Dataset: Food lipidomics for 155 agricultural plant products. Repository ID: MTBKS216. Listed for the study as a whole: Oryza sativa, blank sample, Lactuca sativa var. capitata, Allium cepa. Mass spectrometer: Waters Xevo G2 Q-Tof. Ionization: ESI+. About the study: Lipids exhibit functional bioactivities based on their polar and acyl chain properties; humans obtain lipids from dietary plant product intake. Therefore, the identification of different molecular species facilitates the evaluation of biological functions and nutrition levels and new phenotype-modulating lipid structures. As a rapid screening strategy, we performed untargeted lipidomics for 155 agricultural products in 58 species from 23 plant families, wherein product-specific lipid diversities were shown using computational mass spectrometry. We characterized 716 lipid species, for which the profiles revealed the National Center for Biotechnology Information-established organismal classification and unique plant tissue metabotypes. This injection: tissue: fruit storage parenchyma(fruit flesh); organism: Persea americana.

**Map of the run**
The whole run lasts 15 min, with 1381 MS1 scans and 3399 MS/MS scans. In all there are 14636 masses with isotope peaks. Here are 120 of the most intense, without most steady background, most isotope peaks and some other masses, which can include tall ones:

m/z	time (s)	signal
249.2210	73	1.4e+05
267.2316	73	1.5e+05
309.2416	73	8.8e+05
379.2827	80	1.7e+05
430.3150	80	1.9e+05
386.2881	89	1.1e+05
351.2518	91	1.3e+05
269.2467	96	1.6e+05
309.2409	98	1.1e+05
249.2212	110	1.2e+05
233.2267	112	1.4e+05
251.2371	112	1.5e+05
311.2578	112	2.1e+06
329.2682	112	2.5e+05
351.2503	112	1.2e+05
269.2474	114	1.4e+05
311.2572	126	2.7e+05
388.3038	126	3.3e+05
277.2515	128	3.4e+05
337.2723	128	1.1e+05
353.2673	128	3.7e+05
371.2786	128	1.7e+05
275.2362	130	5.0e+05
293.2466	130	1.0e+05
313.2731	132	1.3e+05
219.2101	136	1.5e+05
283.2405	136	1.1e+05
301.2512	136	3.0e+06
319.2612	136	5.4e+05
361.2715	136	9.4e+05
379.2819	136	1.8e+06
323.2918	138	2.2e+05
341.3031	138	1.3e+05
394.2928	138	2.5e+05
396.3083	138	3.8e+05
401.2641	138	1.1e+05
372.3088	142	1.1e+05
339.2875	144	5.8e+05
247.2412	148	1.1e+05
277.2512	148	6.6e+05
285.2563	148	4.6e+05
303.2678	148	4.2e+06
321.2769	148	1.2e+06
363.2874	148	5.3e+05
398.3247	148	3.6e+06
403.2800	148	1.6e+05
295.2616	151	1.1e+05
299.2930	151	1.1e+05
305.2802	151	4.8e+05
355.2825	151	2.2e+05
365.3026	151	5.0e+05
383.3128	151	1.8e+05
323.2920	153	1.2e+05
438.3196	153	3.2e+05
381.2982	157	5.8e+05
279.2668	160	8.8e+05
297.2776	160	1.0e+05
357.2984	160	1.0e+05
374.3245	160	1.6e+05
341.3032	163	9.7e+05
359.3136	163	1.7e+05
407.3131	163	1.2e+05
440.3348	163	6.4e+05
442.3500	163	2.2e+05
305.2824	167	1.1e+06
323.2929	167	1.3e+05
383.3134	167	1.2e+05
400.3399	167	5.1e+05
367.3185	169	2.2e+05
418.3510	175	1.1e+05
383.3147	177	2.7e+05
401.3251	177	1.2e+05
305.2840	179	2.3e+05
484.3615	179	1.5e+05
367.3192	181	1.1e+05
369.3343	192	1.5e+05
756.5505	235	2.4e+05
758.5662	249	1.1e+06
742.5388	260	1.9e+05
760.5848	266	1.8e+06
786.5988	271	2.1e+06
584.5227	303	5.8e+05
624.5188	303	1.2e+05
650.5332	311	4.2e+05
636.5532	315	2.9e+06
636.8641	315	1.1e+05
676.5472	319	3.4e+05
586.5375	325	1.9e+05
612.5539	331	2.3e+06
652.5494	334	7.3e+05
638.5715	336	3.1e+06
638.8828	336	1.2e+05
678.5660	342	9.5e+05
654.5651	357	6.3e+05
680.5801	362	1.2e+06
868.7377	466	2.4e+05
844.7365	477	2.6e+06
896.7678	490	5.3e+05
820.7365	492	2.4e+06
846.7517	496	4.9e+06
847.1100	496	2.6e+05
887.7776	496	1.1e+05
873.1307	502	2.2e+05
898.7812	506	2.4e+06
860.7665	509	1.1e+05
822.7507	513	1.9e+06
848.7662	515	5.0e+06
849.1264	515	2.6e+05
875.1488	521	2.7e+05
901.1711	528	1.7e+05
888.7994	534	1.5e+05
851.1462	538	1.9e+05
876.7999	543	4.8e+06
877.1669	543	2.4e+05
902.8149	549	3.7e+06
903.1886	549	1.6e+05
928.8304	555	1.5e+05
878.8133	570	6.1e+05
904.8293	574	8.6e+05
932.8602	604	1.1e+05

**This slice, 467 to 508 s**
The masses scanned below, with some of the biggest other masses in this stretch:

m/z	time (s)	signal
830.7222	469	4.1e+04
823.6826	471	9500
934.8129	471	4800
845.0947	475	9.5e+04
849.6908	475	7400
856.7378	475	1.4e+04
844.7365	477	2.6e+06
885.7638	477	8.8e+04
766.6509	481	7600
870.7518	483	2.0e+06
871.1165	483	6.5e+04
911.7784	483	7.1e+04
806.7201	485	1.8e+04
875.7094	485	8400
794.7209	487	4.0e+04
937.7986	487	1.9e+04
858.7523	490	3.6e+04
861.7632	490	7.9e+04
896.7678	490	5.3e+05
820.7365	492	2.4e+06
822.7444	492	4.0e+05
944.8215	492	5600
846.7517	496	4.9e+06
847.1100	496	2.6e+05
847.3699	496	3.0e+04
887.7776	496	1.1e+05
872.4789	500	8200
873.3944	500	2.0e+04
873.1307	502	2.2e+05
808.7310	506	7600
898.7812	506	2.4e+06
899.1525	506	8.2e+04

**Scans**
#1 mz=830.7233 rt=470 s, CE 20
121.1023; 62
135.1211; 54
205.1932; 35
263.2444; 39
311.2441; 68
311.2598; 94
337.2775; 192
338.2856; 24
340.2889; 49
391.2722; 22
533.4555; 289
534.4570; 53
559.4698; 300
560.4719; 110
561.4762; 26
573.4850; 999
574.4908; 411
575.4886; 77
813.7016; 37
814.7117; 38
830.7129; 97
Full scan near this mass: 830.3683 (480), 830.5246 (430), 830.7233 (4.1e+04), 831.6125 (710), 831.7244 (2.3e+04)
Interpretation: [M+NH4]+ of TG 49:4, C52H92O6 (rule-based lipid annotation).
Peak assignments: 573.4850 C37H65O4+; 559.4698 C36H63O4+; 533.4555 C34H61O4+; 337.2775 C24H35N+•; 311.2598 C19H35O3+

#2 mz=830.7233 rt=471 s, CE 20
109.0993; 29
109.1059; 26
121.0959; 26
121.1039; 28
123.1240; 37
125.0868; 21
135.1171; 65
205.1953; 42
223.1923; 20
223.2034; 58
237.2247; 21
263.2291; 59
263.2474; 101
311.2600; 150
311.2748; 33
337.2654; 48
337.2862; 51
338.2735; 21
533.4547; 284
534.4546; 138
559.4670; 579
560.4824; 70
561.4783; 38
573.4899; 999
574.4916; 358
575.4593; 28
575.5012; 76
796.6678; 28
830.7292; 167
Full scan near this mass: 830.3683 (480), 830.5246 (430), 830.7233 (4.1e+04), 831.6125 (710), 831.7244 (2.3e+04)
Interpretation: Lipid: TG 49:4 (C52H92O6, [M+NH4]+).
Peak assignments: 830.7292 precursor; 575.5012 C37H67O4+; 573.4899 C37H65O4+; 534.4546 C33H60NO4+; 533.4547 C34H61O4+; 205.1953 C15H25+

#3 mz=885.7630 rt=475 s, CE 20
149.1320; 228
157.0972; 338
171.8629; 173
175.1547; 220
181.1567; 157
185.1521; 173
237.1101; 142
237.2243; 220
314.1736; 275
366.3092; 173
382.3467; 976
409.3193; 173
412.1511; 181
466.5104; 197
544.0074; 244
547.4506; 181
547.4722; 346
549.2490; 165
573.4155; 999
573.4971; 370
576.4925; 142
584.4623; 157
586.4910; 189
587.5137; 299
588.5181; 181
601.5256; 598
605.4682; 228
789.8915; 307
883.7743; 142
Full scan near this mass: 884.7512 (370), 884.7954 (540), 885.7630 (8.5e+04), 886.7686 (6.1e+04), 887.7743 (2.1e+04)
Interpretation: The ion is C55H101N2O6+. Another ion of the same compound would help confirm this. Estimated probability 0.97.
Peak assignments: 605.4682 C36H63NO6+•; 588.5181 C34H70NO6+; 587.5137 C37H67N2O3+; 573.4971 C36H65N2O3+; 573.4155 C35H57O6+; 547.4722 C35H63O4+; 547.4506 C33H59N2O4+; 382.3467 C27H44N+; 314.1736 C19H24NO3+; 157.0972 C7H13N2O2+; 149.1320 C11H17+

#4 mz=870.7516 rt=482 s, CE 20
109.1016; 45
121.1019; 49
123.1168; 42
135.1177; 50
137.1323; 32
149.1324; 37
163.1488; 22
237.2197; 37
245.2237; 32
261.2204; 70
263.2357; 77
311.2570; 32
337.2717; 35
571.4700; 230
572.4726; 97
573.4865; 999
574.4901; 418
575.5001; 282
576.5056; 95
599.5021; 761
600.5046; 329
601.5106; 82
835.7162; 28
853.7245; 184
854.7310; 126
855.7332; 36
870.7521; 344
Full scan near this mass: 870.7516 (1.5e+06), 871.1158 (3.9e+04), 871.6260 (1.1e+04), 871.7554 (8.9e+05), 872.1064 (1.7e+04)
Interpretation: [M+NH4]+ of TG 52:5, C55H96O6 (rule-based lipid annotation).
Peak assignments: 870.7521 precursor; 854.7310 C55H98O6+•; 853.7245 C55H97O6+ (NH3 lost); 599.5021 C39H67O4+; 575.5001 C37H67O4+; 573.4865 C37H65O4+; 571.4700 C37H63O4+; 263.2357 C18H31O+; 261.2204 C18H29O+; 109.1016 C8H13+

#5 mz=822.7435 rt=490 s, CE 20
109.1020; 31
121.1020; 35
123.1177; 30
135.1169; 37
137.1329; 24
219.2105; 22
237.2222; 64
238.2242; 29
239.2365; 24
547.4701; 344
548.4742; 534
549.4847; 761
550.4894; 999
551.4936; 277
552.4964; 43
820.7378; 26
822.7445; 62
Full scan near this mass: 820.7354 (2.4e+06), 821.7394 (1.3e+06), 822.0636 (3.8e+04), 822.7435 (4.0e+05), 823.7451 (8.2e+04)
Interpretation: The ion is C51H98NO6+. The selected precursor is its M+2 isotope peak.

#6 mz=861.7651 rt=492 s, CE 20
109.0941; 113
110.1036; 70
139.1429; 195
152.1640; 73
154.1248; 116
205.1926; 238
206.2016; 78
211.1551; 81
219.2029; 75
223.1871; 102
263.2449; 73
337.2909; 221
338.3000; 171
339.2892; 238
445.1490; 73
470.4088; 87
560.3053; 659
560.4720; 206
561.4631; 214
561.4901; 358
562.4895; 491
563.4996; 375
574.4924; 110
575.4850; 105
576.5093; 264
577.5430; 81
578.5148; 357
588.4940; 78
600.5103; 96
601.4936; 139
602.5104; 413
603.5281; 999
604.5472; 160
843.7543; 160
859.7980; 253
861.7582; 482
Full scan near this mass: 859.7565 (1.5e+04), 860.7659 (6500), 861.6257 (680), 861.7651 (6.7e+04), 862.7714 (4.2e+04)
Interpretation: The ion is C53H101N2O6+. Another ion of the same compound would help confirm this. Estimated probability 0.97.
Peak assignments: 861.7582 precursor; 843.7543 C53H99N2O5+ (H2O lost); 604.5472 C35H74NO6+; 603.5281 C34H71N2O6+; 602.5104 C38H68NO4+; 578.5148 C36H68NO4+; 561.4901 C36H65O4+; 561.4631 C34H61N2O4+; 339.2892 C21H39O3+; 337.2909 C25H37+

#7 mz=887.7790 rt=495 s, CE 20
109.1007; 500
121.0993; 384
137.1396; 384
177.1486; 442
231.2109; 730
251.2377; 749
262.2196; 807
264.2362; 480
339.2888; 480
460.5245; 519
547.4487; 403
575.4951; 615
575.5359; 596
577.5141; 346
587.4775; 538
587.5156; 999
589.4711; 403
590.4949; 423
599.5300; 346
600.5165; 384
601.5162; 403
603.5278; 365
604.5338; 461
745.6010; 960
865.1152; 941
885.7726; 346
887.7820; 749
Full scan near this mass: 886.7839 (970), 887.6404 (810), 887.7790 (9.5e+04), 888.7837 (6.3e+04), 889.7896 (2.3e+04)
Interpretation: The ion is C55H103N2O6+. Another ion of the same compound would help confirm this. Estimated probability 0.92.
Peak assignments: 887.7820 precursor; 604.5338 C38H70NO4+; 603.5278 C34H71N2O6+; 600.5165 C35H70NO6+; 599.5300 C39H69NO3+•; 589.4711 C36H63NO5+•; 587.5156 C37H67N2O3+; 587.4775 C36H63N2O4+; 577.5141 C32H69N2O6+; 547.4487 C33H59N2O4+; 339.2888 C21H39O3+; 251.2377 C17H31O+; 231.2109 C17H27+; 177.1486 C9H21O3+; 109.1007 C8H13+

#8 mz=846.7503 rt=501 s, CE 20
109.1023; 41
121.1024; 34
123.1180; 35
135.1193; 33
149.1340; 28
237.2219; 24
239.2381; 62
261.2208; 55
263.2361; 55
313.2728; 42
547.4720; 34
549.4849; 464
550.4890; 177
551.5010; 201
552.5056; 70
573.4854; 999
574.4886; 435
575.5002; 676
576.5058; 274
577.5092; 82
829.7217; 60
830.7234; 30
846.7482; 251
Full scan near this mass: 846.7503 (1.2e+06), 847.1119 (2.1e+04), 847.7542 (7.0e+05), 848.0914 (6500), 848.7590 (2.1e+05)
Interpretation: [M+NH4]+ of TG 50:3, C53H96O6 (rule-based lipid annotation). Sum composition; the individual chains are not resolved.
Peak assignments: 846.7482 precursor; 575.5002 C37H67O4+; 573.4854 C37H65O4+; 551.5010 C35H67O4+; 549.4849 C35H65O4+; 313.2728 C19H37O3+; 263.2361 C18H31O+; 261.2208 C18H29O+; 239.2381 C16H31O+; 109.1023 C8H13+

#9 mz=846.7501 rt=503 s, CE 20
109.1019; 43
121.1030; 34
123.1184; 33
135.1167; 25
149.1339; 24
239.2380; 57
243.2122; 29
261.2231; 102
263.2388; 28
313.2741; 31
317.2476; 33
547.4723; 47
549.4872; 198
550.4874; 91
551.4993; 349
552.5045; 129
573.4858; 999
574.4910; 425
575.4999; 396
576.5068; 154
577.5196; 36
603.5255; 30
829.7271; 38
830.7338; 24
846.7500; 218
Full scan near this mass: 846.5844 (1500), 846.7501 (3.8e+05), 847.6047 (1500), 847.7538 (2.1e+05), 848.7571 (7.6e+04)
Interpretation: [M+NH4]+ of TG 50:3, C53H96O6 (rule-based lipid annotation). Sum composition; the individual chains are not resolved.
Peak assignments: 846.7500 precursor; 575.4999 C37H67O4+; 573.4858 C37H65O4+; 549.4872 C35H65O4+; 547.4723 C35H63O4+; 261.2231 C18H29O+; 239.2380 C16H31O+; 109.1019 C8H13+

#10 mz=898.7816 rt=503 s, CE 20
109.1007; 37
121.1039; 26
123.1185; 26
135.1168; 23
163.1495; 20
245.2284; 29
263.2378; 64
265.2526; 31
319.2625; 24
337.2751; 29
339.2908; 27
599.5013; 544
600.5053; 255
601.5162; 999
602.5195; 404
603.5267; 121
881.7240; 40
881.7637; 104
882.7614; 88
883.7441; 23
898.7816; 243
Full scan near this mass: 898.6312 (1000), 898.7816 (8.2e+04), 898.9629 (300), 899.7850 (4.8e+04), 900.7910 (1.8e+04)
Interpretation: Level 3: TG 54:5 | C57H100O6 | [M+NH4]+.
Peak assignments: 898.7816 precursor; 881.7637 C57H101O6+ (NH3 lost); 601.5162 C39H69O4+; 599.5013 C39H67O4+; 263.2378 C18H31O+

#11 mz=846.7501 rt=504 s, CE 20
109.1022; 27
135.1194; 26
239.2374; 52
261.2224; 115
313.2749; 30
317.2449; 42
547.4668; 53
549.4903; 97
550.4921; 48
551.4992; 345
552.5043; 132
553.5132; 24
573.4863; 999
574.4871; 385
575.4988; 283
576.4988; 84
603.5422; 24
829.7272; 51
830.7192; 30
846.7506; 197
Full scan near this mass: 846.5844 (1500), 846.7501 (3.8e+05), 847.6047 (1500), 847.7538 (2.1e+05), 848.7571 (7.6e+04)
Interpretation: Level 3: TG 50:3 | C53H96O6 | [M+NH4]+.
Peak assignments: 846.7506 precursor; 829.7272 C53H97O6+ (NH3 lost); 576.4988 C36H66NO4+; 573.4863 C37H65O4+; 549.4903 C35H65O4+; 261.2224 C18H29O+; 239.2374 C16H31O+

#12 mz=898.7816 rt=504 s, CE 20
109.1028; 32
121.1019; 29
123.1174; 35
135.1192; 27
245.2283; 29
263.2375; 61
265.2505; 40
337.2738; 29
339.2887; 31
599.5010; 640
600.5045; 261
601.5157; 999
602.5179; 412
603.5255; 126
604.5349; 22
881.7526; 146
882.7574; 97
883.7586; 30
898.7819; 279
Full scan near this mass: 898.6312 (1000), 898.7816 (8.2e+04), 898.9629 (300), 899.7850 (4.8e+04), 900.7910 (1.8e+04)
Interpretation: The ion is C57H104NO6+. Estimated probability 1.00. Class: Glycerolipids.
Peak assignments: 898.7819 precursor; 882.7574 C56H100NO6+ (CH4 lost); 603.5255 C38H69NO4+•; 601.5157 C39H69O4+; 599.5010 C39H67O4+; 263.2375 C18H31O+

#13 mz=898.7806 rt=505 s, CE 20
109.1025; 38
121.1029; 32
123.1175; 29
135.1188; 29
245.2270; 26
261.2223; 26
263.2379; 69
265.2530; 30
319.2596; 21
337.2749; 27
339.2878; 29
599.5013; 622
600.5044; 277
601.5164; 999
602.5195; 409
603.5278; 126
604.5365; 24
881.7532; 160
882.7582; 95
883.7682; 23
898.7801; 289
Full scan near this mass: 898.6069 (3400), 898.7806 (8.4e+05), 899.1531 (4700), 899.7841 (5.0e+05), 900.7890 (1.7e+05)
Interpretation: Level 3: TG 54:5 | C57H100O6 | [M+NH4]+. Only the total of carbons and double bonds is known.
Peak assignments: 898.7801 precursor; 882.7582 C56H100NO6+ (CH4 lost); 601.5164 C39H69O4+; 599.5013 C39H67O4+; 263.2379 C18H31O+

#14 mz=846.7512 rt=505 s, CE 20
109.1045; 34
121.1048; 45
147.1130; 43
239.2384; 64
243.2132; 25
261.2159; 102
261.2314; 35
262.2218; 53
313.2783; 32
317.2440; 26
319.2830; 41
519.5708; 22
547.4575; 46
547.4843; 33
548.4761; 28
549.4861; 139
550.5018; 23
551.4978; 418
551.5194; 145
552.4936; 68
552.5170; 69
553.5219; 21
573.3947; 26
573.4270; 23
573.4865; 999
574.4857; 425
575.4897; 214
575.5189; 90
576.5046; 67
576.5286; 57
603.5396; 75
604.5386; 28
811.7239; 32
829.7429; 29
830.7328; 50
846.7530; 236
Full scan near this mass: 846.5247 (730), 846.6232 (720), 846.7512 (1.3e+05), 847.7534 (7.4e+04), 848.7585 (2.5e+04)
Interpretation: The ion is C53H100NO6+. Estimated probability 0.99. Class: Glycerolipids.
Peak assignments: 846.7530 precursor; 574.4857 C36H64NO4+; 573.4865 C37H65O4+; 549.4861 C35H65O4+; 319.2830 C18H39O4+; 239.2384 C16H31O+

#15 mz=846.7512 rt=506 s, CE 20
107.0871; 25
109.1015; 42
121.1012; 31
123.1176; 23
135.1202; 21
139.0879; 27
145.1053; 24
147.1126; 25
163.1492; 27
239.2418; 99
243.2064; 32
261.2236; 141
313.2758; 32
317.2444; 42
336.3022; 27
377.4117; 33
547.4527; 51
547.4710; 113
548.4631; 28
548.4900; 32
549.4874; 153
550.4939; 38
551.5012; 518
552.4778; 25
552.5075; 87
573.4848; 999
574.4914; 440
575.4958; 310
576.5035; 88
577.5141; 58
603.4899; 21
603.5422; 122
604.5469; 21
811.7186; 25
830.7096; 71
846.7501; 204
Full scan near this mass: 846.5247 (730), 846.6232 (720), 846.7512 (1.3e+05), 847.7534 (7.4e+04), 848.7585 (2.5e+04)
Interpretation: Level 3: TG 50:3 | C53H96O6 | [M+NH4]+.
Peak assignments: 846.7501 precursor; 573.4848 C37H65O4+; 551.5012 C35H67O4+; 549.4874 C35H65O4+; 547.4710 C35H63O4+; 109.1015 C8H13+

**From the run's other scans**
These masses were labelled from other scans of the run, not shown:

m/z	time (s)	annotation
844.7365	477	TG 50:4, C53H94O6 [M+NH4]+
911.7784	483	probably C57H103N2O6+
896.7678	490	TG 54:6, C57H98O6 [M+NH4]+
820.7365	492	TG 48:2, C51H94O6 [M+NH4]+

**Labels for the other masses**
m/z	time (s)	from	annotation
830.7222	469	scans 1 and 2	TG 49:4, C52H92O6 [M+NH4]+
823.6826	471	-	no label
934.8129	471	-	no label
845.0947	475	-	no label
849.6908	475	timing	probably [M+Na]+ of the molecule that gives 844.7365 (TG 50:4)
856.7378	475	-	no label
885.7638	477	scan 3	probably C55H101N2O6+
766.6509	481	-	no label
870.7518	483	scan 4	TG 52:5, C55H96O6 [M+NH4]+
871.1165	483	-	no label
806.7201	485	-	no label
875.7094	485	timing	probably [M+Na]+ of the molecule that gives 870.7518 (TG 52:5)
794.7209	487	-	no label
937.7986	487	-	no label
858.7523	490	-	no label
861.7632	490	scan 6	probably C53H101N2O6+
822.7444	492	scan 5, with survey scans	probably an isotope peak of 820.7365
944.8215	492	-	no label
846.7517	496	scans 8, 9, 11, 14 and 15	TG 50:3, C53H96O6 [M+NH4]+
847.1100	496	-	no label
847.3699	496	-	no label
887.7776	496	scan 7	probably C55H103N2O6+
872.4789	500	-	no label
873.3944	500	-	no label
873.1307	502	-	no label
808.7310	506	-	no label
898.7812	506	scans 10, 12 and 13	TG 54:5, C57H100O6 [M+NH4]+
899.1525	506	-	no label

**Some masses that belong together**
- At 477 s, 2 masses probably come from one molecule, TG 50:4 (C53H94O6): 844.7365 [M+NH4]+ and 849.6908 [M+Na]+.
- At 483 s, 2 masses probably come from one molecule, TG 52:5 (C55H96O6): 870.7518 [M+NH4]+ and 875.7094 [M+Na]+.